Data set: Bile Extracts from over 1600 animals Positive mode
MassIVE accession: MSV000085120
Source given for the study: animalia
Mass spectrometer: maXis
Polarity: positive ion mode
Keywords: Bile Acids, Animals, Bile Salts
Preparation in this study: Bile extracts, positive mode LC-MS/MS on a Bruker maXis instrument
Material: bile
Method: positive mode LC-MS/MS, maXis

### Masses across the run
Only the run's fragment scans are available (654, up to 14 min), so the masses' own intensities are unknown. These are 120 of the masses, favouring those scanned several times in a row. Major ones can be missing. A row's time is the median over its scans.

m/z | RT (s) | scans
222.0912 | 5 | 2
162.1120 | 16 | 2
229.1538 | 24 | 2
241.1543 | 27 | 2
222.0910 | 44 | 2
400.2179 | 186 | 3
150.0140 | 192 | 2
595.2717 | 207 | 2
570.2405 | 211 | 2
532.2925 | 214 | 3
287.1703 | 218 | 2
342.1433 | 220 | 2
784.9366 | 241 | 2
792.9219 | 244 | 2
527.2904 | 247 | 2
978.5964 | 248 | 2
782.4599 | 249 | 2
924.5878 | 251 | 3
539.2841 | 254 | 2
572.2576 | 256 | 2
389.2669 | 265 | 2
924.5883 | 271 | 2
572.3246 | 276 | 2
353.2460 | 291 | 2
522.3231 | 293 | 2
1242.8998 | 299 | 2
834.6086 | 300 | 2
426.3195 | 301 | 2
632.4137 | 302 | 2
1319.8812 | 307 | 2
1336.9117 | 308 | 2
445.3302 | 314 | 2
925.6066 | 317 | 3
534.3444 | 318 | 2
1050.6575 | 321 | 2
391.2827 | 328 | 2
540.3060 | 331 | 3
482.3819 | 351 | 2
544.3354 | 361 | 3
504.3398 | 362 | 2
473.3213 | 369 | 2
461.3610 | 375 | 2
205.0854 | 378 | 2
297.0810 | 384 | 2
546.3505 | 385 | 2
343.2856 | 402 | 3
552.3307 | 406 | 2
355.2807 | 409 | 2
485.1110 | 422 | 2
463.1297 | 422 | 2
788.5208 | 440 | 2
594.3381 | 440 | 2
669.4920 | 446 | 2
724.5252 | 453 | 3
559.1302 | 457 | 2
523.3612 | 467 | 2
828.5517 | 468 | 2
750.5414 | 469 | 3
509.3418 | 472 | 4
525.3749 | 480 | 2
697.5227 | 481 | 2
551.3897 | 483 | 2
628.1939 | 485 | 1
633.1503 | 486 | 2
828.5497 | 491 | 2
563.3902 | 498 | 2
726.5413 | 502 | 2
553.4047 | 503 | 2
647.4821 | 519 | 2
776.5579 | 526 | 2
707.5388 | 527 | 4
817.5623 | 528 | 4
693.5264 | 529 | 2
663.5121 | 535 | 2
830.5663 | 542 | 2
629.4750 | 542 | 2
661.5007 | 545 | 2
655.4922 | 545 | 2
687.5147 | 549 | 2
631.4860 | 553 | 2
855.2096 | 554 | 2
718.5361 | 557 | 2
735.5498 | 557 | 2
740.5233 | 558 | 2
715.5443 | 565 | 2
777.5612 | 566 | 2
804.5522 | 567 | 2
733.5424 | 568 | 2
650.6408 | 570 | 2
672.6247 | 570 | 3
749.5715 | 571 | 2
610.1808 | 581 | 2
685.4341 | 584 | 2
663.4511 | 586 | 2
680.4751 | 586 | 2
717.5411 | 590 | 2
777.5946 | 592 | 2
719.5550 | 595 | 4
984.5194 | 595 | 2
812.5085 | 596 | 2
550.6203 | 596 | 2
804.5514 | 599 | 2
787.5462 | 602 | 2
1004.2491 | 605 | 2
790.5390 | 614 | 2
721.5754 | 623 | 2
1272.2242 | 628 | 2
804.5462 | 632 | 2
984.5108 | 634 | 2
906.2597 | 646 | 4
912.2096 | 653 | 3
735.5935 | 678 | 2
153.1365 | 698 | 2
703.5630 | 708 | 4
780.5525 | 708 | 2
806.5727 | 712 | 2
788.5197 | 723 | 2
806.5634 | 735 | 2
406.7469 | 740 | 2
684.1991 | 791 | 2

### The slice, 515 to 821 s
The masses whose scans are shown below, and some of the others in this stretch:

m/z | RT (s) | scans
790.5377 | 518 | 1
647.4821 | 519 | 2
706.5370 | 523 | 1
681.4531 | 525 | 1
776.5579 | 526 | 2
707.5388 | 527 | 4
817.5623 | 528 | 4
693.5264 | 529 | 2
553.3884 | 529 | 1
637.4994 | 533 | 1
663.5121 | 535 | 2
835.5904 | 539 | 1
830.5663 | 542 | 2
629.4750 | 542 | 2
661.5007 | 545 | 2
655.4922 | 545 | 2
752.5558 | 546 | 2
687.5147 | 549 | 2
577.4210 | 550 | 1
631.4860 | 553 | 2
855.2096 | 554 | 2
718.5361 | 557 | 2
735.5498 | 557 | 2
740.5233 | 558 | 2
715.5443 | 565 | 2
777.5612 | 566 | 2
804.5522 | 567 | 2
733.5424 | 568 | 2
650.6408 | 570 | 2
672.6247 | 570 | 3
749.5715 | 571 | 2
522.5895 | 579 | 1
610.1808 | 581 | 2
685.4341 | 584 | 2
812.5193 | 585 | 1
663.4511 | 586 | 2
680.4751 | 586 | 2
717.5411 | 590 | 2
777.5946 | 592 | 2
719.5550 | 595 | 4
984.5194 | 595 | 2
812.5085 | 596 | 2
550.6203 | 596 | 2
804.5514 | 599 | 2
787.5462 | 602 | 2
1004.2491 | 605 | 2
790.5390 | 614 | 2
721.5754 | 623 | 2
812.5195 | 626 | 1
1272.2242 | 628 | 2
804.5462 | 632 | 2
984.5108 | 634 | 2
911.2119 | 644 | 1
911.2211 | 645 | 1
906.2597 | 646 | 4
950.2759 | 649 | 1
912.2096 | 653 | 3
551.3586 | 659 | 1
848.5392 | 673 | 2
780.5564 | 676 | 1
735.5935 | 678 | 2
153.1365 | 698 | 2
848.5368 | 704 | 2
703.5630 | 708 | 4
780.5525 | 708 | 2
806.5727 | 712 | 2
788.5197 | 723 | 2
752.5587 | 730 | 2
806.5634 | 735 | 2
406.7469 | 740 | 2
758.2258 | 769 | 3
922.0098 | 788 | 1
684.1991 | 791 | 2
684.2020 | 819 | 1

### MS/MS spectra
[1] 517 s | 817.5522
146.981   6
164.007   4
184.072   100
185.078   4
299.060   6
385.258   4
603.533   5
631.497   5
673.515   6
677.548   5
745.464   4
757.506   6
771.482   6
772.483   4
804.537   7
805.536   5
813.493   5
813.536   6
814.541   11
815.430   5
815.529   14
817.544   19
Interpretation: Best ion formula, uncertain: C44H79N2NaO8P+. Another ion of the same compound would help confirm this.
Peaks: 164.007 C2H8NNaO4P+ | 757.506 C43H75NaO7P+ loss of CH4N2O | 772.483 C42H72NNaO8P+ loss of C2H7N | 817.544 C44H79N2NaO8P+ precursor

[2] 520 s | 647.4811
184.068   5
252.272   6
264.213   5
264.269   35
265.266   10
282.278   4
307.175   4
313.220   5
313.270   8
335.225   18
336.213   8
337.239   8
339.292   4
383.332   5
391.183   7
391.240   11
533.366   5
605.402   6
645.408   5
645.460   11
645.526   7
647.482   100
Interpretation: Best ion formula, uncertain: C37H68NaO7+. This scan alone may not settle the call.

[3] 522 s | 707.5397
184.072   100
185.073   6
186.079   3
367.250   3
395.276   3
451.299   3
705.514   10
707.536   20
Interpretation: [M+H]+ of PC 30:0, C38H76NO8P. What was isolated is the M+1 isotope of that ion.

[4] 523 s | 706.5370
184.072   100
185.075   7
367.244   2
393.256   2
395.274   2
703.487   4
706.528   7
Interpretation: Fragments are those of a phosphatidylcholine. Mass fits PC 30:0, C38H76NO8P, as [M+H]+.
Peaks: 184.072 C5H15NO4P+

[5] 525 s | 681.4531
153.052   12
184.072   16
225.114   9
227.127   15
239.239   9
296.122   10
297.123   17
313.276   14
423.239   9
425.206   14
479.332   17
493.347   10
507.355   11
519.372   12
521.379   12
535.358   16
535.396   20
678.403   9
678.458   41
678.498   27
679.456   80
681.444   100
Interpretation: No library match. No formula scored well. Mass differences fit C6H10O4 to 535.396.

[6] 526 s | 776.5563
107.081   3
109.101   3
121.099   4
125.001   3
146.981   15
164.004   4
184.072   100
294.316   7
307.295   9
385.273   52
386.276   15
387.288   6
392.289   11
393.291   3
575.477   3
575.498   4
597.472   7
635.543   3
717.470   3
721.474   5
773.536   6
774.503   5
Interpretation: The ion is C45H79NO7P+.
Peaks: 184.072 C5H15NO4P+ | 294.316 C20H40N+ | 387.288 C25H39O3+ | 392.289 C20H43NO4P+

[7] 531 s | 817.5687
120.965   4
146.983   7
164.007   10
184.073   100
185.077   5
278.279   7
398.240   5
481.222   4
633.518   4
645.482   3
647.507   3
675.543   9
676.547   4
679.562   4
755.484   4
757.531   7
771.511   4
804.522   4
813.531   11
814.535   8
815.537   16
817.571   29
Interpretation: Best ion formula, uncertain: C43H82N2O10P+.
Peaks: 146.983 C4H4O4P+ | 184.073 C5H15NO4P+ | 757.531 C42H78O9P+ loss of CH4N2O | 817.571 C43H82N2O10P+ precursor

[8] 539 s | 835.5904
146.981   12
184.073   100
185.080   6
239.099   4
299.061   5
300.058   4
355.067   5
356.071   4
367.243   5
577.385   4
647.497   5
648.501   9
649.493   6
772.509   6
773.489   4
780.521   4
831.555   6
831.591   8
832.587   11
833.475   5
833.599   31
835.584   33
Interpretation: Best ion formula, uncertain: C47H84N2O8P+.
Peaks: 184.073 C5H15NO4P+ | 185.080 C9H13O4+

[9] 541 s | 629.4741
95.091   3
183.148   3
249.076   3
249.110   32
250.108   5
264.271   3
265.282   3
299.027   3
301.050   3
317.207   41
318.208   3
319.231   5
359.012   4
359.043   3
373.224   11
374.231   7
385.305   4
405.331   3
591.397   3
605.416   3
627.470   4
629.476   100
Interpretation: Best ion formula, uncertain: C37H66NaO6+.
Peaks: 317.207 C18H30NaO3+ | 385.305 C24H42NaO2+ | 405.331 C24H46NaO3+

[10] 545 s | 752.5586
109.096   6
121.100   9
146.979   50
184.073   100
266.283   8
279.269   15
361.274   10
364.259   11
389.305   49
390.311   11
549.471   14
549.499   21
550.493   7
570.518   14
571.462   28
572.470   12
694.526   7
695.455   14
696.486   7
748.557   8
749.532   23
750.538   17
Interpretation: Best ion formula, uncertain: C43H79NO7P+.
Peaks: 121.100 C9H13+ | 184.073 C5H15NO4P+ | 266.283 C18H36N+ | 279.269 C19H35O+ | 361.274 C23H37O3+ | 364.259 C18H39NO4P+ | 389.305 C25H41O3+ | 572.470 C36H62NO4+

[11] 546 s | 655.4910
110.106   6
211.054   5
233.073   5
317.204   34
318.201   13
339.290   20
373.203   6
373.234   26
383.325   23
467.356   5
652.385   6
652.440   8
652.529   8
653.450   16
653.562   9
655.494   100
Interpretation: Best ion formula, uncertain: C39H68NaO6+. Another ion of the same compound would help confirm this.

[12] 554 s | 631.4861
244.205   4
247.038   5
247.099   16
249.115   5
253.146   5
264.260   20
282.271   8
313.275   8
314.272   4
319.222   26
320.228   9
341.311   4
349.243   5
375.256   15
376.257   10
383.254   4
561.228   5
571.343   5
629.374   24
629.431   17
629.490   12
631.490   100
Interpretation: Best ion formula, uncertain: C37H68NaO6+. This scan alone may not settle the call.

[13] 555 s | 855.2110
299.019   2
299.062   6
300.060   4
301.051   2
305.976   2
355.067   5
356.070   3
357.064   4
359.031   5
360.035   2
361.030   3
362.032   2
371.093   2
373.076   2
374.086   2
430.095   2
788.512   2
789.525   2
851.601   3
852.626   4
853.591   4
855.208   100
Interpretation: Best ion formula, uncertain: C42H40NaO18+. This scan alone may not settle the call.
Peaks: 299.062 C9H15O11+ | 355.067 C15H15O10+ | 855.208 C42H40NaO18+ precursor

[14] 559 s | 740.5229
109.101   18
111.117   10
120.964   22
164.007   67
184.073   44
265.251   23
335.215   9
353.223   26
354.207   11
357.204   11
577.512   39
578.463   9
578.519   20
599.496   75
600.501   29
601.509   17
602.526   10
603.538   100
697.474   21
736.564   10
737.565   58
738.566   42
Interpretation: The ion is C39H76NNaO8P+. Another ion of the same compound would help confirm this.
Peaks: 109.101 C8H13+ | 111.117 C8H15+ | 164.007 C2H8NNaO4P+ | 354.207 C22H28NO3+ | 599.496 C37H68NaO4+ | 602.526 C35H73NO4P+ | 697.474 C37H71NaO8P+ loss of C2H5N

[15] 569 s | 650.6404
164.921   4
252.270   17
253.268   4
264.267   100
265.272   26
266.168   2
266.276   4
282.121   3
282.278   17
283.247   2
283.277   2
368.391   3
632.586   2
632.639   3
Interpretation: Level 3: Cer 18:1;O2/24:0 | C42H83NO3 | [M+H]+. Double-bond positions are not determined.
Peaks: 252.270 C17H34N+ | 264.267 C18H34N+ | 282.278 C18H36NO+

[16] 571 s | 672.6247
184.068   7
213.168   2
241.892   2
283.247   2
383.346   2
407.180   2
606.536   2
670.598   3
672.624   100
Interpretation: Appears at about the same time as scan 15, and together they fit one molecule, C42H83NO3, as [M+H]+ there and [M+Na]+ here. So this ion is probably C42H83NNaO3+.

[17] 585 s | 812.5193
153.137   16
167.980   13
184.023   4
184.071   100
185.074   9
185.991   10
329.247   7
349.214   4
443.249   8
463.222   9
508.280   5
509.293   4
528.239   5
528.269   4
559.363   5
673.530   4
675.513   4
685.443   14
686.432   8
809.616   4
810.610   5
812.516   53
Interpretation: Best ion formula, uncertain: C47H75NO8P+.

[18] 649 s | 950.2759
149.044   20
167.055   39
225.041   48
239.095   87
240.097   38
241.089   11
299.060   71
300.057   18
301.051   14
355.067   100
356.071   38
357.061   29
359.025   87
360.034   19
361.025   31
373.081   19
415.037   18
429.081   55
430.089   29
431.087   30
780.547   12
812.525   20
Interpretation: Reads as siloxane background ion.

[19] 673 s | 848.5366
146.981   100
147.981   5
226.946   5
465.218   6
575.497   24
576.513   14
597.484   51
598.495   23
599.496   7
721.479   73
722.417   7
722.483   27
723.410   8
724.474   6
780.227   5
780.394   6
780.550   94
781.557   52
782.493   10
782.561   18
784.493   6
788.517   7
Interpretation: Best ion formula, uncertain: C45H80NNaO10P+. Another ion of the same compound would help confirm this.
Peaks: 146.981 C2H5NaO4P+ | 788.517 C43H76NNaO8P+ loss of C2H4O2

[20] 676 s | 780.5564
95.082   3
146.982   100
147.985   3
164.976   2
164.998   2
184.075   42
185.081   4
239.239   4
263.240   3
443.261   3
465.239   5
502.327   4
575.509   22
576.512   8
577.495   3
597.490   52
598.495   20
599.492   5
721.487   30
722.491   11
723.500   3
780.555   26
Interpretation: Best ion formula, uncertain: C44H79NO8P+.

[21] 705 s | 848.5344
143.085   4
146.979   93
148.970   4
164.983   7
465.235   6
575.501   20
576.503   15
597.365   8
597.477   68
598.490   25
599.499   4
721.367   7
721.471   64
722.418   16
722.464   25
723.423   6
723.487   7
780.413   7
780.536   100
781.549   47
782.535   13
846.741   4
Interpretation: Best ion formula, uncertain: C45H80NNaO10P+. Another ion of the same compound would help confirm this.

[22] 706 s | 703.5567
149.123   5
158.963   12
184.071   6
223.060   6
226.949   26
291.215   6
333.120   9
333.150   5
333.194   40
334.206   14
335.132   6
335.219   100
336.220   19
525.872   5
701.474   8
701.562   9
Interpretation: Best ion formula, uncertain: C45H76NaO4+. This scan alone may not settle the call.

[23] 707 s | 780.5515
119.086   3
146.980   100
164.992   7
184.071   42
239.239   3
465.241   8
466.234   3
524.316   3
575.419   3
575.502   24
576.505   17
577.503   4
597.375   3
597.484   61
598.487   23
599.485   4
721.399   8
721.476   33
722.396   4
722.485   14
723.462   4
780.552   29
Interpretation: Best ion formula, uncertain: C44H79NO8P+.
Peaks: 465.241 C25H38O6P+ | 575.502 C37H67O4+ | 721.476 C41H70O8P+ loss of C3H9N | 780.552 C44H79NO8P+ precursor

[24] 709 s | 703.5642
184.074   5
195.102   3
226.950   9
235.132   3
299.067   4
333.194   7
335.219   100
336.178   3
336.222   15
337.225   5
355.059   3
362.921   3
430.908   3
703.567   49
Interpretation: Likely formula C45H76O4 ([M+Na]+, ion C45H76NaO4+). This scan alone may not settle the call.

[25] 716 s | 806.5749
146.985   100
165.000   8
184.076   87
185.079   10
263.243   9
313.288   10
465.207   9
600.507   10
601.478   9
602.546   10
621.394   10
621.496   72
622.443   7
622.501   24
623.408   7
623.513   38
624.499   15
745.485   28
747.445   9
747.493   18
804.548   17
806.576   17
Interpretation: Tentatively the lipid PC 38:6 (C46H80NO8P, [M+H]+). This scan alone may not settle the call.
Peaks: 146.985 C4H4O4P+ | 184.076 C12H10NO+ | 313.288 C23H37+ | 600.507 C35H71NO4P+ | 621.394 C35H58O7P+ | 622.443 C32H65NO8P+ | 623.408 C35H60O7P+ | 747.493 C43H72O8P+ loss of C3H9N | 806.576 C46H81NO8P+ precursor

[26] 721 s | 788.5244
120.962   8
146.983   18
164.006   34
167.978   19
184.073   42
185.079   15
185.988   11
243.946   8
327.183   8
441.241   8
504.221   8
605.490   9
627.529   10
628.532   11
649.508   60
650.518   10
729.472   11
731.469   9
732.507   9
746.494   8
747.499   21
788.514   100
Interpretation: Best ion formula, uncertain: C45H75NO8P+. This scan alone may not settle the call.
Peaks: 146.983 C4H4O4P+ | 184.073 C5H15NO4P+ | 441.241 C23H38O6P+ | 628.532 C40H70NO4+ | 731.469 C42H68O8P+ loss of C3H7N | 747.499 C43H72O8P+ loss of C2H3N | 788.514 C45H75NO8P+ precursor

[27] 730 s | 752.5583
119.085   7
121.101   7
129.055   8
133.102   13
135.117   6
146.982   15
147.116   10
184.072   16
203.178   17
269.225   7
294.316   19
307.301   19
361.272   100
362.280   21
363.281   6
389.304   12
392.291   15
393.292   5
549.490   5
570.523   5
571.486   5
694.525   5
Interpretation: The ion is C43H79NO7P+.
Peaks: 119.085 C9H11+ | 121.101 C9H13+ | 129.055 C6H9O3+ | 135.117 C10H15+ | 147.116 C11H15+ | 184.072 C5H15NO4P+ | 203.178 C15H23+ | 269.225 C20H29+ | 294.316 C20H40N+ | 307.301 C21H39O+ | 361.272 C23H37O3+ | 362.280 C19H41NO3P+ | 389.304 C25H41O3+ | 570.523 C38H68NO2+

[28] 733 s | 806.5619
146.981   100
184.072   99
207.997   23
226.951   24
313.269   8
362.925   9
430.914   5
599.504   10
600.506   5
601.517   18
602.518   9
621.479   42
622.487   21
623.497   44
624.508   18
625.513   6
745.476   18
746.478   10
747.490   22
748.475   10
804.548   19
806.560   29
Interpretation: Best ion formula, uncertain: C46H81NO8P+. This scan alone may not settle the call.
Peaks: 184.072 C5H15NO4P+ | 599.504 C39H67O4+ | 601.517 C39H69O4+ | 621.479 C34H70O7P+ | 747.490 C43H72O8P+ loss of C3H9N | 806.560 C46H81NO8P+ precursor

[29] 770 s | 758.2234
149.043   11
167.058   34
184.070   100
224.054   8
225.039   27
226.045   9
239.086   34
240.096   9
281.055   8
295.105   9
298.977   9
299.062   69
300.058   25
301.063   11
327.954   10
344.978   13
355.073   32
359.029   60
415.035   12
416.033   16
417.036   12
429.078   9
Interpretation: Reads as siloxane background ion.

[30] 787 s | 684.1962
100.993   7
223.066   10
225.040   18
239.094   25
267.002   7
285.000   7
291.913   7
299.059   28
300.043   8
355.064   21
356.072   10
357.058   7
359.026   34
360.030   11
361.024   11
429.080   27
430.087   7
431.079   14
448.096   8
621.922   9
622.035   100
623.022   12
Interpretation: Reads as siloxane background ion. This scan alone may not settle the call.

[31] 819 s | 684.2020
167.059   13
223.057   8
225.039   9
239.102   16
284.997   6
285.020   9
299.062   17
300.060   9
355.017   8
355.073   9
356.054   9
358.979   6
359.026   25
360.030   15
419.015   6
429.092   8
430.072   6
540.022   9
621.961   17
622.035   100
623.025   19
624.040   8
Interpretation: Reads as siloxane background ion. This scan alone may not settle the call.

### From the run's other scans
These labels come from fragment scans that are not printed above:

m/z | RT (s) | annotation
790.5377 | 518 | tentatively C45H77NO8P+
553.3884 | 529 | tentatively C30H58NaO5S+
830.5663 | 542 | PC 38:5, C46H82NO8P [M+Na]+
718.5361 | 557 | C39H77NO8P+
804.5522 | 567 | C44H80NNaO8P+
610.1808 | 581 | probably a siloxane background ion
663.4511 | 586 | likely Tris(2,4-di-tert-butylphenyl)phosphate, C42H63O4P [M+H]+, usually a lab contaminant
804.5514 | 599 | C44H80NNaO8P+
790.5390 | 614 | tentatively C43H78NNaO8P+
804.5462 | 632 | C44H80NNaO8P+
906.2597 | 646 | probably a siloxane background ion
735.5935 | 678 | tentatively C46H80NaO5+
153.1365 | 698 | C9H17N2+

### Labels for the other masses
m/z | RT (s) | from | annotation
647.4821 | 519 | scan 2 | tentatively C37H68NaO7+
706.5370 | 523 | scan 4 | PC 30:0, C38H76NO8P [M+H]+
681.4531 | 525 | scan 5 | unlabelled
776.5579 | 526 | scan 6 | C45H79NO7P+
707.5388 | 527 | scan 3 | perhaps an isotope peak of C38H77NO8P+
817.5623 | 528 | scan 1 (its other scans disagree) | tentatively C44H79N2NaO8P+
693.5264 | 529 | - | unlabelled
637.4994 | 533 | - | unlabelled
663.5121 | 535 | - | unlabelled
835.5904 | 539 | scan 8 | tentatively C47H84N2O8P+
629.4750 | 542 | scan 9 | tentatively C37H66NaO6+
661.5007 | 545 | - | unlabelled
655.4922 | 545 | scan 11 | tentatively C39H68NaO6+
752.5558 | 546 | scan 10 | tentatively C43H79NO7P+
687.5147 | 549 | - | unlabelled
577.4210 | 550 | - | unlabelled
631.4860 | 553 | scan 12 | tentatively C37H68NaO6+
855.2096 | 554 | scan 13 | tentatively C42H40NaO18+
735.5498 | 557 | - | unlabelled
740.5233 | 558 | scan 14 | probably C39H76NNaO8P+
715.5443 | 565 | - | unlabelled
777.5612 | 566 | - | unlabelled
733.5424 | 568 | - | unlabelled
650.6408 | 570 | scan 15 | Cer 18:1;O2/24:0, C42H83NO3 [M+H]+
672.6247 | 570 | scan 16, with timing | probably [M+Na]+ of the molecule that gives 650.6408 (Cer 18:1;O2/24:0)
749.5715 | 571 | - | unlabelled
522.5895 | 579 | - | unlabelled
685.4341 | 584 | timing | probably [M+Na]+ of the molecule that gives 663.4511 (likely Tris(2,4-di-tert-butylphenyl)phosphate), usually a lab contaminant
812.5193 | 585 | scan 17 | tentatively C47H75NO8P+
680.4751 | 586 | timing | probably [M+NH4]+ of the molecule that gives 663.4511 (likely Tris(2,4-di-tert-butylphenyl)phosphate), usually a lab contaminant
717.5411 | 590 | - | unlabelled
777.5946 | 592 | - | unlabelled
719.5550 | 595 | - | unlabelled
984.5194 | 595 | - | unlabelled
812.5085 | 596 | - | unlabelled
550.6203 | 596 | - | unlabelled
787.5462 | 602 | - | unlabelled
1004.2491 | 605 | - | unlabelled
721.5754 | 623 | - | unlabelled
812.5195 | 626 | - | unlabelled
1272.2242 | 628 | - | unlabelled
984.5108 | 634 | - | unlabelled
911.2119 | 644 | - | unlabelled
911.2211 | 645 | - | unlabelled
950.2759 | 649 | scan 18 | probably a siloxane background ion
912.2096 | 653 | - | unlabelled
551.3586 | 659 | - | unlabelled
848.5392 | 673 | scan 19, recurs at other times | tentatively C45H80NNaO10P+ (perhaps background, or a peak's tail)
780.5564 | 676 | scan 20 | tentatively C44H79NO8P+
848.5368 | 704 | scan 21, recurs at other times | tentatively C45H80NNaO10P+ (perhaps background, or a peak's tail)
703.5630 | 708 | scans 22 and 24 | probably C45H76O4 [M+Na]+
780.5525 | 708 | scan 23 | tentatively C44H79NO8P+
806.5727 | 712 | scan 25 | tentatively PC 38:6, C46H80NO8P [M+H]+
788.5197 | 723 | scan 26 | tentatively C45H75NO8P+
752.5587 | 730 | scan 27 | C43H79NO7P+
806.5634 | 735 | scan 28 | tentatively C46H81NO8P+
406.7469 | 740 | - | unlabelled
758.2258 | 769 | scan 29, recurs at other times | probably a siloxane background ion (perhaps background, or a peak's tail)
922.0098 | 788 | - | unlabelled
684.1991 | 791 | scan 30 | probably a siloxane background ion
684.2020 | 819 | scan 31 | probably a siloxane background ion

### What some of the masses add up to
- At 570 s, 2 masses probably come from one molecule, Cer 18:1;O2/24:0 (C42H83NO3): 650.6408 [M+H]+ and 672.6247 [M+Na]+.
- At 586 s, 3 masses probably come from one molecule, likely Tris(2,4-di-tert-butylphenyl)phosphate (C42H63O4P), usually a lab contaminant: 663.4511 [M+H]+, 685.4341 [M+Na]+ and 680.4751 [M+NH4]+.